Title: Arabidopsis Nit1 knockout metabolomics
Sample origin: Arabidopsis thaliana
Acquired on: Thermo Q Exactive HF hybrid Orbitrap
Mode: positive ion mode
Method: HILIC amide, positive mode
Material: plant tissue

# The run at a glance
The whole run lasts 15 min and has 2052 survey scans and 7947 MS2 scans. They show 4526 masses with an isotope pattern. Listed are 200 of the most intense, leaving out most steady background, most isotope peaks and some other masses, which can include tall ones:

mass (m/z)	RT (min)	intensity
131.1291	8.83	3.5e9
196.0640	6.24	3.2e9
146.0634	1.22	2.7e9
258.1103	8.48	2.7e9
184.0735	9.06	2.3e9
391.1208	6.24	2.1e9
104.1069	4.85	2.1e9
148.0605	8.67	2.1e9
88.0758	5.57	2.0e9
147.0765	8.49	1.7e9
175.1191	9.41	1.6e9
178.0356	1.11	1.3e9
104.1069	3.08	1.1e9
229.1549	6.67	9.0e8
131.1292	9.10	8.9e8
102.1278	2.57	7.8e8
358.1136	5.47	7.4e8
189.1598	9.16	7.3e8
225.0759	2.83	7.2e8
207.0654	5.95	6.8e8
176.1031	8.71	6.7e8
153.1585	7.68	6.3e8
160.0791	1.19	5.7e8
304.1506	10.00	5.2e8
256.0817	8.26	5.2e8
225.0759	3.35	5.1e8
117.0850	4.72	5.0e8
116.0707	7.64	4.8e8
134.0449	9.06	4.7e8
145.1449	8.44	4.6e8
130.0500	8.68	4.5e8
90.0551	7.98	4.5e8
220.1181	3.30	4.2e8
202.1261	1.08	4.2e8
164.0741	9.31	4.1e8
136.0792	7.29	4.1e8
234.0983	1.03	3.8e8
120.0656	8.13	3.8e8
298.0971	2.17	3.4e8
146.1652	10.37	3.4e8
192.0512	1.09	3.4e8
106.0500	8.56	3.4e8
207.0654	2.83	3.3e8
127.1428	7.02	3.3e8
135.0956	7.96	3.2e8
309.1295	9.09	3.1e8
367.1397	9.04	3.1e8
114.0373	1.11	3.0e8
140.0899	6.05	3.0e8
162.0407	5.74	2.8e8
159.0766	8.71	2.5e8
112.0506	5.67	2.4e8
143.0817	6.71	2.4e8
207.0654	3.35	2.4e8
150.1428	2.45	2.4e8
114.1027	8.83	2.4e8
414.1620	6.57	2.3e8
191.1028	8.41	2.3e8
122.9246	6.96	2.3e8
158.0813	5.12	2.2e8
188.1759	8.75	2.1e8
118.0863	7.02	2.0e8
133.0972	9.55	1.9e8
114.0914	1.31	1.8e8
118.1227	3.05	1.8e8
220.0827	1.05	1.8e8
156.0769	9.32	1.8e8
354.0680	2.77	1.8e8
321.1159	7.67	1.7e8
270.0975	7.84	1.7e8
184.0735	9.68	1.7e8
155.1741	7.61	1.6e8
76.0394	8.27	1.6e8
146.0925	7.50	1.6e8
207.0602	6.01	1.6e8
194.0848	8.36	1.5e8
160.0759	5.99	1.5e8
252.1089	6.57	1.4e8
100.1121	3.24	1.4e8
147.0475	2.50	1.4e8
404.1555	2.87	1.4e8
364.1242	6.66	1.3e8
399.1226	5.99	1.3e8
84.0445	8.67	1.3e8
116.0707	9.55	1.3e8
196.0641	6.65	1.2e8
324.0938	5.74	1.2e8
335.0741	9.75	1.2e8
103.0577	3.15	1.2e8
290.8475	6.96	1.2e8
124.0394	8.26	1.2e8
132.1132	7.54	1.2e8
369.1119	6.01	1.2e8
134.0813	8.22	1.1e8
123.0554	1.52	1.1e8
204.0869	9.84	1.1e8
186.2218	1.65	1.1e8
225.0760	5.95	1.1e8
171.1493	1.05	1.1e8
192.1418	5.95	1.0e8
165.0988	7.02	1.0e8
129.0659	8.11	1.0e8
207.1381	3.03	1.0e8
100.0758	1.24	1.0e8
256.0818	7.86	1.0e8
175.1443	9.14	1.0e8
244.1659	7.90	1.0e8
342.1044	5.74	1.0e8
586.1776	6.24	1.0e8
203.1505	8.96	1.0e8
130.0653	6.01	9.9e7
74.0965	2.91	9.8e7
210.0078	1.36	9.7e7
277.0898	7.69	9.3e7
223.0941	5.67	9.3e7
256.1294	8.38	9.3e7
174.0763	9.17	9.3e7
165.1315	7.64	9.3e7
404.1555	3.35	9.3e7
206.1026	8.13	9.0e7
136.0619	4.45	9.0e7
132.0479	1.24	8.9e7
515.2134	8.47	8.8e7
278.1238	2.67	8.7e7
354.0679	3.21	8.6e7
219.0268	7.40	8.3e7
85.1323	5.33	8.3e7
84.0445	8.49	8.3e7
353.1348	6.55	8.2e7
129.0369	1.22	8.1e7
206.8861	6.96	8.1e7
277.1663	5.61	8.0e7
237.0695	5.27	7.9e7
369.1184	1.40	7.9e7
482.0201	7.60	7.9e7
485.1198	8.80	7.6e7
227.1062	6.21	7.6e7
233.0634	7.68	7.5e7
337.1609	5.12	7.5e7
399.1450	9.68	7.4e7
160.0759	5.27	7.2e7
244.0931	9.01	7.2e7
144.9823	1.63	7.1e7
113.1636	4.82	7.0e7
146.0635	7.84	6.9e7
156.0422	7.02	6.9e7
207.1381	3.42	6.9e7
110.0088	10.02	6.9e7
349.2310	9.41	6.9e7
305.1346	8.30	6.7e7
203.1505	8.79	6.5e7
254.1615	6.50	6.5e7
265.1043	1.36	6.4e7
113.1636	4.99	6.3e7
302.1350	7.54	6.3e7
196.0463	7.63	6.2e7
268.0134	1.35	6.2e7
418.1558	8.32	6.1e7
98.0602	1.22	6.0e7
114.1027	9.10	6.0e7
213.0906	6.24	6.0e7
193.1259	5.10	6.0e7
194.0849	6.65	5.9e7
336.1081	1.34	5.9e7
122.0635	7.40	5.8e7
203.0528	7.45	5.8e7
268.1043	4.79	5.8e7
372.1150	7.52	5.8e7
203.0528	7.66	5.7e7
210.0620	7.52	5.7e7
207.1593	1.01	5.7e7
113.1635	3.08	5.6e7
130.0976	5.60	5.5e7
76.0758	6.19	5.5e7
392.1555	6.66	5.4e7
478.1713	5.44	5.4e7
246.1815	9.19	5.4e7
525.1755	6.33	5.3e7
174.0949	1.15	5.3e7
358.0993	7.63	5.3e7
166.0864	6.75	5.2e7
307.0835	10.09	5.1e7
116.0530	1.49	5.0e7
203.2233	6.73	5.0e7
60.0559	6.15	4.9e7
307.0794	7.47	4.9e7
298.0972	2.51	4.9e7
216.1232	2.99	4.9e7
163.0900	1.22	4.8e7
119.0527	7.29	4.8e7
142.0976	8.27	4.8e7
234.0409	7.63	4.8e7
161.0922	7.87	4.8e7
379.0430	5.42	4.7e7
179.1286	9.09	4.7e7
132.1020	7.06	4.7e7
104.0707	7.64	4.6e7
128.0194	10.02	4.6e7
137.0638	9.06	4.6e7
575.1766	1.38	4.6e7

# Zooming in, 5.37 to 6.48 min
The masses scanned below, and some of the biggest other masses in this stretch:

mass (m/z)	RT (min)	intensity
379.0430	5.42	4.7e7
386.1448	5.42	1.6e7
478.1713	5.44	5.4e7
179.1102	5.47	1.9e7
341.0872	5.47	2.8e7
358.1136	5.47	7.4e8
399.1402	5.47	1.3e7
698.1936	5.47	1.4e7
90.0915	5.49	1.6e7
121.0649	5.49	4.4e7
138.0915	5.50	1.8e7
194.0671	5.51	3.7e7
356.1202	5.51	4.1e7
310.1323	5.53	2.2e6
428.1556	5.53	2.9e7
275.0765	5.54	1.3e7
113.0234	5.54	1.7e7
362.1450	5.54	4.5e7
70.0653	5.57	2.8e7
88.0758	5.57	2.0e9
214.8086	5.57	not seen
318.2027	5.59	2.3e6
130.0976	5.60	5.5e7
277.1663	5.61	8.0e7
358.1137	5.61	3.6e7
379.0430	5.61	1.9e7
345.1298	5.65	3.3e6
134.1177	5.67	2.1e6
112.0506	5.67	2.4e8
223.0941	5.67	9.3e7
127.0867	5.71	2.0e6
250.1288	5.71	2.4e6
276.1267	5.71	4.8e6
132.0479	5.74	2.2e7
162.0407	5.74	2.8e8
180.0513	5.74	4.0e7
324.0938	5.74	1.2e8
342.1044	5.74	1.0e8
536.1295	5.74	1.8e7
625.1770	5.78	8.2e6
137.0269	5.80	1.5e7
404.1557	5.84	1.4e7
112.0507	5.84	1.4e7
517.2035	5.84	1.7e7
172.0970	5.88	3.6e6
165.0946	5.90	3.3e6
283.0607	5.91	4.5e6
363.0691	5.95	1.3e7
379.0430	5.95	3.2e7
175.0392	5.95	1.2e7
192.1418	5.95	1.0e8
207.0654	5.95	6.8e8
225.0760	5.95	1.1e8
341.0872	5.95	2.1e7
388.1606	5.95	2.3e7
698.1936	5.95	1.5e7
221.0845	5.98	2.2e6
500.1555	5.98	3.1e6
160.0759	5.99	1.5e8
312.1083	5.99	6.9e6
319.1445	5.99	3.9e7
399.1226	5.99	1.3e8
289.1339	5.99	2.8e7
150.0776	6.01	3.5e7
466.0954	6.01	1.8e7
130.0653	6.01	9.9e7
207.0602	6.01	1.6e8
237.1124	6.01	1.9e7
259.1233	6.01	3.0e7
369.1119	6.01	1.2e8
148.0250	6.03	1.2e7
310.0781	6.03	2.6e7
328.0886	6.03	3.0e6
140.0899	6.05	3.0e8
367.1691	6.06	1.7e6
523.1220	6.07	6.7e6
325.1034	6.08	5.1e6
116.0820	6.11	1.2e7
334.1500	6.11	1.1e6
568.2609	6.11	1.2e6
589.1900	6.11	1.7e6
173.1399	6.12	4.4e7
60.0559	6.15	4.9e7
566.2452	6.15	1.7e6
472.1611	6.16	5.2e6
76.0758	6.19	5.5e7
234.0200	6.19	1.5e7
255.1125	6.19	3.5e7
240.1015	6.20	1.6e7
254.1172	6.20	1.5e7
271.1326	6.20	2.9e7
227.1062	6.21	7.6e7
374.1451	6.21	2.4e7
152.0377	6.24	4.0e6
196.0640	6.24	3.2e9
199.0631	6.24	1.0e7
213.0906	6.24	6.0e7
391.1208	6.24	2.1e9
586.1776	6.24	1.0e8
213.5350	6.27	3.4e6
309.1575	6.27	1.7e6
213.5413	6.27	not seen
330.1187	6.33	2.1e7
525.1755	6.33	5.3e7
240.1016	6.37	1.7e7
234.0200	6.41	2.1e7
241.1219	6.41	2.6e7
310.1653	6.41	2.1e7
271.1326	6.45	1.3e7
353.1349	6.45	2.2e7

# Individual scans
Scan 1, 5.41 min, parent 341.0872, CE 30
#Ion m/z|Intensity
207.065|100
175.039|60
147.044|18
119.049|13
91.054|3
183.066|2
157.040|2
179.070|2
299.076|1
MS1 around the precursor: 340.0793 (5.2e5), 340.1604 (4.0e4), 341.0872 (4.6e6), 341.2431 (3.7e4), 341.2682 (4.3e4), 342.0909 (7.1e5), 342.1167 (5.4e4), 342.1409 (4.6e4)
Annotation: Assigned product ions: 207.065 C11H11O4+, 175.039 C10H7O3+, 147.044 C9H7O2+. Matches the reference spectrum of Sinapoyl malate. Formula C15H16O9, ion [M+H]+, structure C(=O)(O)C(CC(=O)O)OC(=O)C=Cc1cc(OC)c(O)c(OC)c1.

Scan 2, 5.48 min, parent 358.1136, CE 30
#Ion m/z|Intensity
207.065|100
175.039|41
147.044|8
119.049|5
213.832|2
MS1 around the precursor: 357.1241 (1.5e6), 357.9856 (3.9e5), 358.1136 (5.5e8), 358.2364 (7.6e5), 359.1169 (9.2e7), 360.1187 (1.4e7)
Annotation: Appears at about the same time as scan 1, and the two masses fit one molecule, C15H16O9, as [M+H]+ there and [M+NH4]+ here. That would make the ion C15H20NO9+.

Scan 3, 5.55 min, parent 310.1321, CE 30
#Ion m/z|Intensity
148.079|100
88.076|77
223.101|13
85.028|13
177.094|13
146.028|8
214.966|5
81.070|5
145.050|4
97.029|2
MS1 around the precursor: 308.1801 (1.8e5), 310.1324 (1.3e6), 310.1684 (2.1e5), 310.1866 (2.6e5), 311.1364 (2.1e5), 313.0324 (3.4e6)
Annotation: Losses from the precursor: C6H10O5 to 148.079. Tentative formulas, best first: C12H24NO6S+ 0.80. If right, neutral C12H23NO6S, [M+H]+. Assuming C12H24NO6S+: peaks explained: 223.101 C9H19O4S+, 177.094 C8H17O2S+, 148.079 C6H14NOS+, 146.028 C5H8NO2S+, 88.076 C4H10NO+, 85.028 C4H5O2+. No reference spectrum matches.

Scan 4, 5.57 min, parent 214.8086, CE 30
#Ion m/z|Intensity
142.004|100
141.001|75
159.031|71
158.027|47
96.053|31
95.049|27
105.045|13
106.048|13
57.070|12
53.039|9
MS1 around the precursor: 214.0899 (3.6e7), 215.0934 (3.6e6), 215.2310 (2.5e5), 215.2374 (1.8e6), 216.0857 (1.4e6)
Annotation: Formula: undetermined. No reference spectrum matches.

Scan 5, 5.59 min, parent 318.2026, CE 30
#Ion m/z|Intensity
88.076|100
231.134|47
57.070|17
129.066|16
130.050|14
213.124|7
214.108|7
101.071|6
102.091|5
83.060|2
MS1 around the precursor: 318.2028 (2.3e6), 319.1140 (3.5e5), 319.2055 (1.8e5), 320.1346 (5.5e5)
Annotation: Assigned ions: 231.134 C10H19N2O4+, 213.124 C10H17N2O3+, 130.050 C5H8NO3+, 129.066 C5H9N2O2+, 88.076 C4H10NO+, 57.070 C4H9+. Ion C14H28N3O5+; neutral C14H27N3O5, RDBE 3; structure open.

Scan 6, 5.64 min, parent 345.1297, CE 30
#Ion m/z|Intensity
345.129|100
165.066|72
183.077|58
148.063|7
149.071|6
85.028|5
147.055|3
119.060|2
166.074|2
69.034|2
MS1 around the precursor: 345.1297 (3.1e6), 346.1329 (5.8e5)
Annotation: Peaks explained: 183.077 C8H11N2O3+, 165.066 C8H9N2O2+, 149.071 C8H9N2O+. Likely formula C14H20N2O8 ([M+H]+, ion C14H21N2O8+). (p = 0.96)

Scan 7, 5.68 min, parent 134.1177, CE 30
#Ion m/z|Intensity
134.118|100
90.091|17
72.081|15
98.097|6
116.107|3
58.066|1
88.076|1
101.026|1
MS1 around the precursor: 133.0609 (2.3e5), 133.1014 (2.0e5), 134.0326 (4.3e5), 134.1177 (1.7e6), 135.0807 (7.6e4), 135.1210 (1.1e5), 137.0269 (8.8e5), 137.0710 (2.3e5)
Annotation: Peaks explained: 116.107 C6H14NO+, 98.097 C6H12N+, 90.091 C4H12NO+, 72.081 C4H10N+. Ion formula C6H16NO2+; adduct and structure open. (p = 1.00). Likely class: Organonitrogen compounds.
Structure candidates, most likely first: bis(2-hydroxyethyl)-dimethylazanium, C[N+](C)(CCO)CCO as [M]+: 0.46; Ethyl diethanolamine, CCN(CCO)CCO as [M+H]+: 0.03; none of these: 0.51

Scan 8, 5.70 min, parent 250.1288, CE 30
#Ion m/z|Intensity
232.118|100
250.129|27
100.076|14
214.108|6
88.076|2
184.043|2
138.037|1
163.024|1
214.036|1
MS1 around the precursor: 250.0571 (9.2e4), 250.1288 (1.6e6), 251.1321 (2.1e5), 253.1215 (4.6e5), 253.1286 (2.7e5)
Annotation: Assigned ions: 232.118 C10H18NO5+, 100.076 C5H10NO+. Likely formula C10H19NO6 ([M+H]+, ion C10H20NO6+). (p = 0.95).
Structure candidates for C10H19NO6 [M+H]+, most likely first: O=C(O)CCCCNCC1(O)OCC(O)C1O: 0.22; O=C(O)CCCCNCC(=O)C(O)C(O)CO (in silico): 0.07; none of these: 0.71

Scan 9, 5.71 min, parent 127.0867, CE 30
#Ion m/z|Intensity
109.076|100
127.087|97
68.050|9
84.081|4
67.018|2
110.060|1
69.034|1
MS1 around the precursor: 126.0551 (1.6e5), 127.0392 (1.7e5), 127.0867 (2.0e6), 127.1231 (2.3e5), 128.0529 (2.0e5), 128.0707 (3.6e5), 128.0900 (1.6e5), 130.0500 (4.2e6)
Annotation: Likely formula C6H10N2O ([M+H]+, ion C6H11N2O+). (p = 0.99)

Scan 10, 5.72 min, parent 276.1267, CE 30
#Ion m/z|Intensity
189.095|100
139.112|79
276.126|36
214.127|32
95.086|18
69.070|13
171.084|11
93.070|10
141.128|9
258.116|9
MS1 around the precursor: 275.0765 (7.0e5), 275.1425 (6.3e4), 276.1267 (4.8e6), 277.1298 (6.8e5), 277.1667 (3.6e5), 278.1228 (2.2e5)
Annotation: Ion formula C12H22NO4S+; adduct and structure open. (p = 0.97) Likely class: Carboxylic acids and derivatives.

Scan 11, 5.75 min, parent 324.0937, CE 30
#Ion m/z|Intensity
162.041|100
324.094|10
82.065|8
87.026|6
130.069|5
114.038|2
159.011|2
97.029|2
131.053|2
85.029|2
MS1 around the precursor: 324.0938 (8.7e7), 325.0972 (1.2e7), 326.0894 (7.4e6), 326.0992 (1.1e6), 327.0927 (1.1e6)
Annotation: Losses from the precursor: C6H10O5 to 162.041. Assigned product ions: 130.069 C6H12NS+, 87.026 C4H7S+, 82.065 C5H8N+. Best ion formula, uncertain: C12H22NO5S2+. (p = 0.84)

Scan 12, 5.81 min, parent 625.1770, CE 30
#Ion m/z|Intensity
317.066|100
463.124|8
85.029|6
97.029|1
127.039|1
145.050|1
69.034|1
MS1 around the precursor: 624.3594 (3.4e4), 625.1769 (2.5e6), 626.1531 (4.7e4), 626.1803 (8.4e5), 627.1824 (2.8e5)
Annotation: Peaks explained: 463.124 C22H23O11+, 317.066 C16H13O7+, 85.029 C4H5O2+. Ion formula C28H33O16+; adduct and structure open. (p = 1.00)

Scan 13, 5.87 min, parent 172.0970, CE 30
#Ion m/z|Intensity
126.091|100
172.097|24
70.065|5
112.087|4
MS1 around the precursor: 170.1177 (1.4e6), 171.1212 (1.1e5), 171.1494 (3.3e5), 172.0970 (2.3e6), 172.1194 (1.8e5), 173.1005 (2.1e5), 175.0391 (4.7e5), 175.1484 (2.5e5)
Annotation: Assigned product ions: 126.091 C7H12NO+, 70.065 C4H8N+. Ion formula C8H14NO3+; adduct and structure open. (p = 0.98).
Structure candidates for C8H13NO3 [M+H]+, most likely first: Levetiracetam acid, CCC(C(=O)O)N1CCCC1=O: 0.11; 2-hexenoylglycine, CCCC=CC(=O)C(N)C(=O)O: 0.04; none of these: 0.85

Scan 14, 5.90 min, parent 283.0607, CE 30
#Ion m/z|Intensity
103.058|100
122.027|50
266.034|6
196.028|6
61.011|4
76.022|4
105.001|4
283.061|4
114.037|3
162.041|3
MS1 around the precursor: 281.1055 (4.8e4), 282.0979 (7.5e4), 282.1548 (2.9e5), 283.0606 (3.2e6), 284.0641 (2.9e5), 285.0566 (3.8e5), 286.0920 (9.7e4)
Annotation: Likely formula C9H18N2O2S3 ([M+H]+, ion C9H19N2O2S3+). (p = 0.93). Likely class: Carboxylic acids and derivatives.
Structure candidates for C9H18N2O2S3 [M+H]+, most likely first: CSCCCCNC(=S)SCC(N)C(=O)O: 0.44; none of these: 0.56

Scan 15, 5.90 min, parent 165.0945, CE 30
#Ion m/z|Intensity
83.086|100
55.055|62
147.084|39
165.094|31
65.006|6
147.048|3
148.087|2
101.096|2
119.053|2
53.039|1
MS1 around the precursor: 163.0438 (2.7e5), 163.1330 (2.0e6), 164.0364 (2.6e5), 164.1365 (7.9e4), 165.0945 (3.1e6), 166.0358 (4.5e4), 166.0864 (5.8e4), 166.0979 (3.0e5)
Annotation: Fragments: 147.084 C7H15OS+, 83.086 C6H11+, 65.006 CH5OS+, 55.055 C4H7+. Likely formula C7H16O2S ([M+H]+, ion C7H17O2S+). (p = 0.95).
Structure candidates for C7H16O2S [M+H]+, most likely first: C[S+]([O-])CCCCCCO (in silico): 0.21; none of these: 0.79

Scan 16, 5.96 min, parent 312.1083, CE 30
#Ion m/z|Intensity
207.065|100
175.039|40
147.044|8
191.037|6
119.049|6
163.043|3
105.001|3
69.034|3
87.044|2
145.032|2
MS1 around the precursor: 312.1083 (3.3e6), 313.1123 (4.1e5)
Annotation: Fragments: 207.065 C11H11O4+, 175.039 C10H7O3+, 147.044 C9H7O2+. Ion formula C14H18NO7+; adduct and structure open. (p = 1.00)

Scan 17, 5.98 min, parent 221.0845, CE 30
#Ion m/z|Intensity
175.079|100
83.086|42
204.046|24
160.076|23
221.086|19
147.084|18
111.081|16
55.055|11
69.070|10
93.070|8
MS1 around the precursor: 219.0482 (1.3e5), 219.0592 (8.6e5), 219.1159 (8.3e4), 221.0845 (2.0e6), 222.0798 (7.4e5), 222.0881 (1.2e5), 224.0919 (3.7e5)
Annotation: Assigned ions: 175.079 C8H15O2S+, 83.086 C6H11+. Likely formula C9H16O4S ([M+H]+, ion C9H17O4S+). (p = 0.97).
Structure candidates for C9H16O4S [M+H]+, most likely first: CS(=O)CCCCCCC(=O)C(=O)O (in silico): 0.16; none of these: 0.84

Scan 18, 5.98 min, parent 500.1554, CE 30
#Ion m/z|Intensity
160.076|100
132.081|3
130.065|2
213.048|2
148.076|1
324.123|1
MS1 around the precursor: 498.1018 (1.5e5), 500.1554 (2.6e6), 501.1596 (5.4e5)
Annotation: Level 4: C25H26NO10+.

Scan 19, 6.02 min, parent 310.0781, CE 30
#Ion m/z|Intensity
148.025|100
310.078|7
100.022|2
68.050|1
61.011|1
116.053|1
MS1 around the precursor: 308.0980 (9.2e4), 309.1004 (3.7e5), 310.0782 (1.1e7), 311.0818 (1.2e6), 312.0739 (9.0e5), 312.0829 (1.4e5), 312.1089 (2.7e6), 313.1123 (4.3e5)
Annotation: Best ion formula, uncertain: C11H20NO5S2+. (p = 0.51).
Structure candidates for C11H19NO5S2 [M+H]+, most likely first: CSC=CCC(=N)SC1OC(CO)C(O)C(O)C1O (in silico): 0.12; none of these: 0.88

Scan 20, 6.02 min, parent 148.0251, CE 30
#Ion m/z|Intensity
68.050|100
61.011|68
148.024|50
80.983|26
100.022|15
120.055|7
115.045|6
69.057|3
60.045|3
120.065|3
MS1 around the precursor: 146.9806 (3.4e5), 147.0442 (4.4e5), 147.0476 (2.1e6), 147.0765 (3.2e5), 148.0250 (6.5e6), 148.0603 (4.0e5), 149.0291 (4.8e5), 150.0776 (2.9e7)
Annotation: Comes out with scan 19, which has this ion among its fragments, so it may be a piece broken off in the ion source. Going by this scan only: Ion formula C5H10NS2+; adduct and structure open. (p = 0.99)

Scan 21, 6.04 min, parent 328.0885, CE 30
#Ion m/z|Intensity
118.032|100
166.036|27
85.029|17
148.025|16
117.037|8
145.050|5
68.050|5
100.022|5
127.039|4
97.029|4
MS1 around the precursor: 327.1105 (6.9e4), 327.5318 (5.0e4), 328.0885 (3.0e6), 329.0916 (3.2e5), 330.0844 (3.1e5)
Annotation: Fragment formulas: 118.032 C4H8NOS+, 85.029 C4H5O2+. Likely formula C11H21NO6S2 ([M+H]+, ion C11H22NO6S2+). (p = 0.99).
Structure candidates for C11H21NO6S2 [M+H]+, most likely first: CSCCCC(=NO)SC1OC(CO)C(O)C(O)C1O: 0.49; none of these: 0.51

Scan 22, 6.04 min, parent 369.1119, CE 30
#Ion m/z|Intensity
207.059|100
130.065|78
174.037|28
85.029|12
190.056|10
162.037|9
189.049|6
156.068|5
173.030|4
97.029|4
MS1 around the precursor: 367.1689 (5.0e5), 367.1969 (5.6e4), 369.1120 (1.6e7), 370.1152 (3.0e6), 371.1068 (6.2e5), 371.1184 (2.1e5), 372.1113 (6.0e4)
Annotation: Assigned product ions: 207.059 C10H11N2OS+, 174.037 C10H8NS+, 130.065 C9H8N+, 85.029 C4H5O2+. Ion formula C16H21N2O6S+; adduct and structure open. (p = 1.00)

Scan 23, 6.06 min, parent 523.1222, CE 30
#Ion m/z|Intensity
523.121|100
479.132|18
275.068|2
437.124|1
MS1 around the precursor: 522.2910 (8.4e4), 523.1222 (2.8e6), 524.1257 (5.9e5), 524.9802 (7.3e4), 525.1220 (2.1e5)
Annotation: Peaks explained: 479.132 C24H24NaO9+, 437.124 C24H21O8+, 275.068 C16H12NaO3+. Likely formula C25H24O11 ([M+Na]+, ion C25H24NaO11+). (p = 0.98).
Structure candidates for C25H24O11 [M+Na]+, most likely first: Cc1ccc(-c2coc3cc(OC4OC(COC(=O)CC(=O)O)C(O)C(O)C4O)ccc3c2=O)cc1: 0.07; Cc1c(OC2OC(COC(=O)CC(=O)O)C(O)C(O)C2O)ccc2c(-c3ccccc3)cc(=O)oc12 (in silico): 0.06; none of these: 0.87

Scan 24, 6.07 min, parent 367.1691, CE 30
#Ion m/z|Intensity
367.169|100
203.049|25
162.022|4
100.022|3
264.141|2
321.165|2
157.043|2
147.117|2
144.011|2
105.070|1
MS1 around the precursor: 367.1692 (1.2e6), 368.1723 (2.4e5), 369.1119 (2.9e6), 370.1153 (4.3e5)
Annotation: Assigned ions: 264.141 C15H22NOS+, 203.049 C7H11N2O3S+, 162.022 C5H8NO3S+, 100.022 C4H6NS+. Ion formula C18H27N2O4S+; adduct and structure open. (p = 0.96)

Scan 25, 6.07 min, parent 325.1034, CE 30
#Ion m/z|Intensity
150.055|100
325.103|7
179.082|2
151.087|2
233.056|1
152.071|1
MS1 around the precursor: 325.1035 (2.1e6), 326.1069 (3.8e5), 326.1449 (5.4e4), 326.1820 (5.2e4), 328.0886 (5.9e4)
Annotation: Ion formula C14H17N2O7+; adduct and structure open. (p = 0.99)

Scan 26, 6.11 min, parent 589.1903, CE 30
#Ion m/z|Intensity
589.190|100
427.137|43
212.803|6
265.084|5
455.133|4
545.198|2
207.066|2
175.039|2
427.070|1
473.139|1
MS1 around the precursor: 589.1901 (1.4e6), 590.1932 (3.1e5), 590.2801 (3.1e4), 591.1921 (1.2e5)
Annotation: Fragments: 427.137 C21H24NaO8+, 265.084 C15H14NaO3+, 207.066 C11H11O4+, 175.039 C10H7O3+. Likely formula C27H34O13 ([M+Na]+, ion C27H34NaO13+). (p = 0.96)

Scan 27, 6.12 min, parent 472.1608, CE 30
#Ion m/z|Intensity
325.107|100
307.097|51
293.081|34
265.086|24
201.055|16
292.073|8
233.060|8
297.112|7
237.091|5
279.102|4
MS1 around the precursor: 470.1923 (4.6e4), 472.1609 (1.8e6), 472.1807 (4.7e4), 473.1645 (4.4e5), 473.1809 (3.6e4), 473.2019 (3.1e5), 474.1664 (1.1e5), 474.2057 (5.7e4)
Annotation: Assigned ions: 325.107 C19H17O5+, 307.097 C19H15O4+. Ion formula C24H26NO9+; adduct and structure open. (p = 0.99)

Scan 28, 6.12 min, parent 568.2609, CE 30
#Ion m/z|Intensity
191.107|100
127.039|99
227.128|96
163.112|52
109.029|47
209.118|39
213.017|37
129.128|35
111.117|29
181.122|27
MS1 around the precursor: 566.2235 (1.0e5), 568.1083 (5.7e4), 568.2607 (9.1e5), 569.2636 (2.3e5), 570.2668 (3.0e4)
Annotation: Assigned product ions: 227.128 C12H19O4+, 191.107 C12H15O2+, 163.112 C11H15O+, 127.039 C6H7O3+. Likely formula C24H38O14 ([M+NH4]+, ion C24H42NO14+). (p = 0.94)

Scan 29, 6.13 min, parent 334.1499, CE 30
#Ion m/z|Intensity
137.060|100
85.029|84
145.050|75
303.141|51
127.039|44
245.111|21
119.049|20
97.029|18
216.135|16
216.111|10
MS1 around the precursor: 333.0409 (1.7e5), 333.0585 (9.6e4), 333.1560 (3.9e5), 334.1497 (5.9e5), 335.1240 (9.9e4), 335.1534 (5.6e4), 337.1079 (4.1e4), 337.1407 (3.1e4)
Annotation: Ion formula C14H24NO8+; adduct and structure open. This ion alone may not settle the call. (p = 0.92)

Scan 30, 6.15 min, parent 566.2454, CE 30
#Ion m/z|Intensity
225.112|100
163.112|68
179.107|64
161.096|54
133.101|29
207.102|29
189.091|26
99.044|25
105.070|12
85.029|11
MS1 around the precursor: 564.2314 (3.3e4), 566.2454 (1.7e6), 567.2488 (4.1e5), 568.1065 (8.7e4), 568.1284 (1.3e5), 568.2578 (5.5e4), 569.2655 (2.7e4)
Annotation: Assigned product ions: 225.112 C12H17O4+, 179.107 C11H15O2+, 163.112 C11H15O+, 161.096 C11H13O+. Likely formula C24H36O14 ([M+NH4]+, ion C24H40NO14+). (p = 0.98)

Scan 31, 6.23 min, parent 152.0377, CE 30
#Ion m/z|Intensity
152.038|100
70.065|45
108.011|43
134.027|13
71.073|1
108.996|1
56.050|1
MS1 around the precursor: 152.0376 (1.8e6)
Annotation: Fragments: 134.027 C4H8NO2S+, 108.011 C2H6NO2S+, 70.065 C4H8N+. Ion formula C4H10NO3S+; adduct and structure open. (p = 1.00)

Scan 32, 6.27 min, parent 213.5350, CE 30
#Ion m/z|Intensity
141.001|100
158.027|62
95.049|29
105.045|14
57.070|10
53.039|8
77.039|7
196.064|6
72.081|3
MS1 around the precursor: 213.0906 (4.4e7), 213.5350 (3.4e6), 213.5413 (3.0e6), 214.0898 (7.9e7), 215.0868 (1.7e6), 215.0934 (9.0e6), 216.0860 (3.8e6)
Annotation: Formula: undetermined. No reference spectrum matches. The spectrum may be mixed.

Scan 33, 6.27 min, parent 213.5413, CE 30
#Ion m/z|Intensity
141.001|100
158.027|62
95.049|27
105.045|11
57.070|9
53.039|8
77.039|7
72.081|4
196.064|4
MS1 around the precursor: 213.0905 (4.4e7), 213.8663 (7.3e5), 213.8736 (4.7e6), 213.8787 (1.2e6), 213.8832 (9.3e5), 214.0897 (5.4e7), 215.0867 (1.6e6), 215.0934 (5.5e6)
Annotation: Formula: undetermined. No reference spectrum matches.

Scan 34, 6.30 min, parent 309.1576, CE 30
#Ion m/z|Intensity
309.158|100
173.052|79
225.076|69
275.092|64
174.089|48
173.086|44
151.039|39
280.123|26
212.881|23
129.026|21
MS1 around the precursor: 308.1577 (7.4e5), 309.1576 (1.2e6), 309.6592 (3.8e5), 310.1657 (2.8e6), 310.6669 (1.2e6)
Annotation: Formula: undetermined. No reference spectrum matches.

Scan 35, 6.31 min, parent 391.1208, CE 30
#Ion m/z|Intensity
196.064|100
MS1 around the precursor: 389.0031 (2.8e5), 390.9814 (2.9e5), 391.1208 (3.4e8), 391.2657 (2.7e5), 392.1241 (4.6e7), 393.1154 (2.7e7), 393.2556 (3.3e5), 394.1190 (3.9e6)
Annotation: [2M+H]+ of C6H13NO4S, probably MES, O=S(=O)(O)CCN1CCOCC1. This ion alone may not settle the call. (p = 0.88)

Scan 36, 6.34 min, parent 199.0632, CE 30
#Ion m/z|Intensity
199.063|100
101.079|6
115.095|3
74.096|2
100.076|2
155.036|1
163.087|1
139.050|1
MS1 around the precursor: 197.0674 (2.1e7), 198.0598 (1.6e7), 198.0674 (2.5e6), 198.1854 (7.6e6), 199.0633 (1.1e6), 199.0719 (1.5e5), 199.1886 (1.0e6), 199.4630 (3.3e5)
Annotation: Formula: undetermined. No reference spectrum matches. The spectrum may be mixed.

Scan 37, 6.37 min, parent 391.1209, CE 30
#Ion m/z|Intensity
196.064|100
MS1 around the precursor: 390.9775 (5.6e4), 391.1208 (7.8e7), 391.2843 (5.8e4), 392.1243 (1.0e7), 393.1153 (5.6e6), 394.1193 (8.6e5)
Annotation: [2M+H]+ of C6H13NO4S, probably MES, O=S(=O)(O)CCN1CCOCC1. This ion alone may not settle the call. (p = 0.87)

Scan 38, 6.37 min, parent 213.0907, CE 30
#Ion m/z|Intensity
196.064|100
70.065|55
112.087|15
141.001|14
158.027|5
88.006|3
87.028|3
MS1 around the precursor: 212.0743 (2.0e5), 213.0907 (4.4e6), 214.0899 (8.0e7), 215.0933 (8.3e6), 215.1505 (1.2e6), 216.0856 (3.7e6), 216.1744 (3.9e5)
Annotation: Comes out with scan 35, and the two masses fit one molecule, C6H13NO4S, as [2M+H]+ there and [M+NH4]+ here. That would make the ion C6H17N2O4S+.

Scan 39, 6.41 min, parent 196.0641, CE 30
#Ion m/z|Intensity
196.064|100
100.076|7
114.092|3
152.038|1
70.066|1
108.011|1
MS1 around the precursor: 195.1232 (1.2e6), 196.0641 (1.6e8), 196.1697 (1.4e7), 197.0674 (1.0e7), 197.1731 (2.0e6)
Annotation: Comes out with scan 35, and the two masses fit one molecule, C6H13NO4S, as [2M+H]+ there and [M+H]+ here. The precursor loses C4H8O2 (C4H8O2) to 108.011. Characteristic ions: 100.076 methylene-morpholinium. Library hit: MES; C6H13NO4S; [M+H]+; O=S(=O)(O)CCN1CCOCC1.

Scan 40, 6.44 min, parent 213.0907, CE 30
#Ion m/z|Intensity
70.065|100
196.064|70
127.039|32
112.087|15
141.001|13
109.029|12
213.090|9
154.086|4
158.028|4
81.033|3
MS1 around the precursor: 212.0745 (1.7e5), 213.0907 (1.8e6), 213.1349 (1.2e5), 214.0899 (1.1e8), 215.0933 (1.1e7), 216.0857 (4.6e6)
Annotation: Elutes with scan 35, and together they fit one molecule, C6H13NO4S, as [2M+H]+ there and [M+NH4]+ here. So this ion is probably C6H17N2O4S+.
Structure candidates, most likely first: MES, O=S(=O)(O)CCN1CCOCC1 as [M+NH4]+: 0.26; NCCC(O)CNCCS(=O)(=O)O as [M+H]+ (in silico): 0.03; NCCCNCC(O)CS(=O)(=O)O as [M+H]+ (in silico): 0.03; none of these: 0.68

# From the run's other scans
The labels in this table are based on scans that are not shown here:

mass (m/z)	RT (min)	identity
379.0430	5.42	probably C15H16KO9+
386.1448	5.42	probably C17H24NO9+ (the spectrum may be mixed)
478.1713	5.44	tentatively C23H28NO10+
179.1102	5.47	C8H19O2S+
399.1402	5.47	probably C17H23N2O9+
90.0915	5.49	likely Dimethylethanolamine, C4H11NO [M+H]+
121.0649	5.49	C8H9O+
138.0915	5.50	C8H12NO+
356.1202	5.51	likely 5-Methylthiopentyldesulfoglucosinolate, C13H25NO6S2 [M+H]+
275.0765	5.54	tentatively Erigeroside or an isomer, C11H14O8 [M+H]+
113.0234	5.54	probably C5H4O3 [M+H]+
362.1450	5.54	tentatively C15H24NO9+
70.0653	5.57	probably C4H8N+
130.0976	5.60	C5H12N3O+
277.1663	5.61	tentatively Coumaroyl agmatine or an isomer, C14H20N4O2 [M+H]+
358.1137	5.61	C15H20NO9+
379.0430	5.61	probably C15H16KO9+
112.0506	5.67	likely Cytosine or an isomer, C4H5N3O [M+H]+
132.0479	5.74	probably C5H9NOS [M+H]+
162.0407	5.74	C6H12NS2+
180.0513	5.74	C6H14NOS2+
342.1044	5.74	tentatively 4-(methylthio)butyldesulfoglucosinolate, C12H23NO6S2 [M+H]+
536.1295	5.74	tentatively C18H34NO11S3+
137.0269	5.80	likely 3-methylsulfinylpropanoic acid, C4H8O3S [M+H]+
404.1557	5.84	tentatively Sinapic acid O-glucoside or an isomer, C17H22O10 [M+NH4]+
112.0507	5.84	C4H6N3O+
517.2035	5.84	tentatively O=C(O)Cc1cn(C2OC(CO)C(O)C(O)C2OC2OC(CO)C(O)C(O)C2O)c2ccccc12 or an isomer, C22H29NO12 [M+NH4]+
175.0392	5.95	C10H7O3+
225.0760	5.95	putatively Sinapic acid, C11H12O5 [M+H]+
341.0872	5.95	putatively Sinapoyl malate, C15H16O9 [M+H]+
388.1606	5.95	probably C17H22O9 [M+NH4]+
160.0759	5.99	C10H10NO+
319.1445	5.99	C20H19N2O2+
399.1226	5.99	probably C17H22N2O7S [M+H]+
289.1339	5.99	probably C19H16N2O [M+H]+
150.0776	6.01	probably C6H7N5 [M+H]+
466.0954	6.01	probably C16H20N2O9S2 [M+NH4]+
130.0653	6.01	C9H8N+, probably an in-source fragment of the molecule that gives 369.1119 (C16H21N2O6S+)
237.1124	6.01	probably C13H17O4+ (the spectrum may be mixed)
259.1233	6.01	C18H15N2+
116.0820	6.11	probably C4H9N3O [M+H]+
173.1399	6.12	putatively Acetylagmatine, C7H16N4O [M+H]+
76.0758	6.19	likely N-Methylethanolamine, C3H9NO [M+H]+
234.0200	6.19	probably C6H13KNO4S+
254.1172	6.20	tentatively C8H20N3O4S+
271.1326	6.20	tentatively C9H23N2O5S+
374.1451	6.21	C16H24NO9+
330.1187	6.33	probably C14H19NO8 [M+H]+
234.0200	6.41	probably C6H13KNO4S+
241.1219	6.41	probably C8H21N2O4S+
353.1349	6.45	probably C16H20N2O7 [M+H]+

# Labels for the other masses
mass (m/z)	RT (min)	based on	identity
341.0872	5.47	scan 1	putatively Sinapoyl malate, C15H16O9 [M+H]+
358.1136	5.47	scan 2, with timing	probably [M+NH4]+ of the molecule that gives 341.0872 (putatively Sinapoyl malate)
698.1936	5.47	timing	probably [2M+NH4]+ of the molecule that gives 341.0872 (putatively Sinapoyl malate)
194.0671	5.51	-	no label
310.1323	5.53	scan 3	no label
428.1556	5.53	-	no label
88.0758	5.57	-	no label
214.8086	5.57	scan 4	no label
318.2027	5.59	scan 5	C14H28N3O5+
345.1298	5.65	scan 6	probably C14H20N2O8 [M+H]+
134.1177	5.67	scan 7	C6H16NO2+
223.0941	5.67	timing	probably [2M+H]+ of the molecule that gives 112.0506 (likely Cytosine or an isomer)
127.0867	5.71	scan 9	probably C6H10N2O [M+H]+
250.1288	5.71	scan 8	probably C10H19NO6 [M+H]+
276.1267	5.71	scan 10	C12H22NO4S+
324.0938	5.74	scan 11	tentatively C12H22NO5S2+
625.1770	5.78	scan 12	C28H33O16+
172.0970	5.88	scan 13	C8H14NO3+
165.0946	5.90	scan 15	probably C7H16O2S [M+H]+
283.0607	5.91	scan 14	probably C9H18N2O2S3 [M+H]+
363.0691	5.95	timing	probably [M+Na]+ of the molecule that gives 341.0872 (putatively Sinapoyl malate)
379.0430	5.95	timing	probably [M+K]+ of the molecule that gives 341.0872 (putatively Sinapoyl malate)
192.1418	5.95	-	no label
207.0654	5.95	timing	probably [M+H-H2O]+ of the molecule that gives 225.0760 (putatively Sinapic acid)
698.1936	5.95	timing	probably [2M+NH4]+ of the molecule that gives 341.0872 (putatively Sinapoyl malate)
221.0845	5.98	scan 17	probably C9H16O4S [M+H]+
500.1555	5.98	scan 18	C25H26NO10+
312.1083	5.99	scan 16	C14H18NO7+
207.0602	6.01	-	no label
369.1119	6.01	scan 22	C16H21N2O6S+
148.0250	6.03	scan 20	C5H10NS2+
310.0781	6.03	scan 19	tentatively C11H20NO5S2+
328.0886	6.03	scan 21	probably C11H21NO6S2 [M+H]+
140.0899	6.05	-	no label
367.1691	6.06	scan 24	C18H27N2O4S+
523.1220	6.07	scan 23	probably C25H24O11 [M+Na]+
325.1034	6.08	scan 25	C14H17N2O7+
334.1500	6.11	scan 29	probably C14H24NO8+
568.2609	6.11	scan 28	probably C24H38O14 [M+NH4]+
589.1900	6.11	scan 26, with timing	probably C27H34O13 [M+Na]+, though it may just be [M+K]+ of the molecule that gives 568.2609 (C24H38O14)
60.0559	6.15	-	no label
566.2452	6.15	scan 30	probably C24H36O14 [M+NH4]+
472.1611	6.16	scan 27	C24H26NO9+
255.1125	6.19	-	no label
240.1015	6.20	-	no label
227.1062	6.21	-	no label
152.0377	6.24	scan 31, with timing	C4H10NO3S+, probably an in-source fragment of the molecule that gives 196.0640 (putatively MES), usually a lab contaminant
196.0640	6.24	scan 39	putatively MES, C6H13NO4S [M+H]+, usually a lab contaminant
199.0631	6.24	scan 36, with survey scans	probably an isotope peak of 196.0640
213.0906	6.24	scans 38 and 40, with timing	probably [M+NH4]+ of the molecule that gives 196.0640 (putatively MES), usually a lab contaminant
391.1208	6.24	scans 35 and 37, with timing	probably [2M+H]+ of the molecule that gives 196.0640 (putatively MES), usually a lab contaminant
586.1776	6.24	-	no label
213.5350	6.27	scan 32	no label
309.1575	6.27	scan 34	no label
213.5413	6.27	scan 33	no label
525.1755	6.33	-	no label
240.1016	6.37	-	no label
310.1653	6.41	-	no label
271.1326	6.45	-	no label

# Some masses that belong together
- At 5.47 min, 3 masses probably come from one molecule, putatively Sinapoyl malate (C15H16O9): 341.0872 [M+H]+, 358.1136 [M+NH4]+ and 698.1936 [2M+NH4]+.
- At 5.67 min, 2 masses probably come from one molecule, likely Cytosine or an isomer (C4H5N3O): 112.0506 [M+H]+ and 223.0941 [2M+H]+.
- At 5.95 min, 2 masses probably come from one molecule, putatively Sinapic acid (C11H12O5): 225.0760 [M+H]+ and 207.0654 [M+H-H2O]+.
- At 5.95 min, 4 masses probably come from one molecule, putatively Sinapoyl malate (C15H16O9): 341.0872 [M+H]+, 363.0691 [M+Na]+, 379.0430 [M+K]+ and 698.1936 [2M+NH4]+.
- At 6.24 min, 4 masses probably come from one molecule, putatively MES (C6H13NO4S), usually a lab contaminant: 196.0640 [M+H]+, 213.0906 [M+NH4]+, 391.1208 [2M+H]+ and 152.0377 fragment.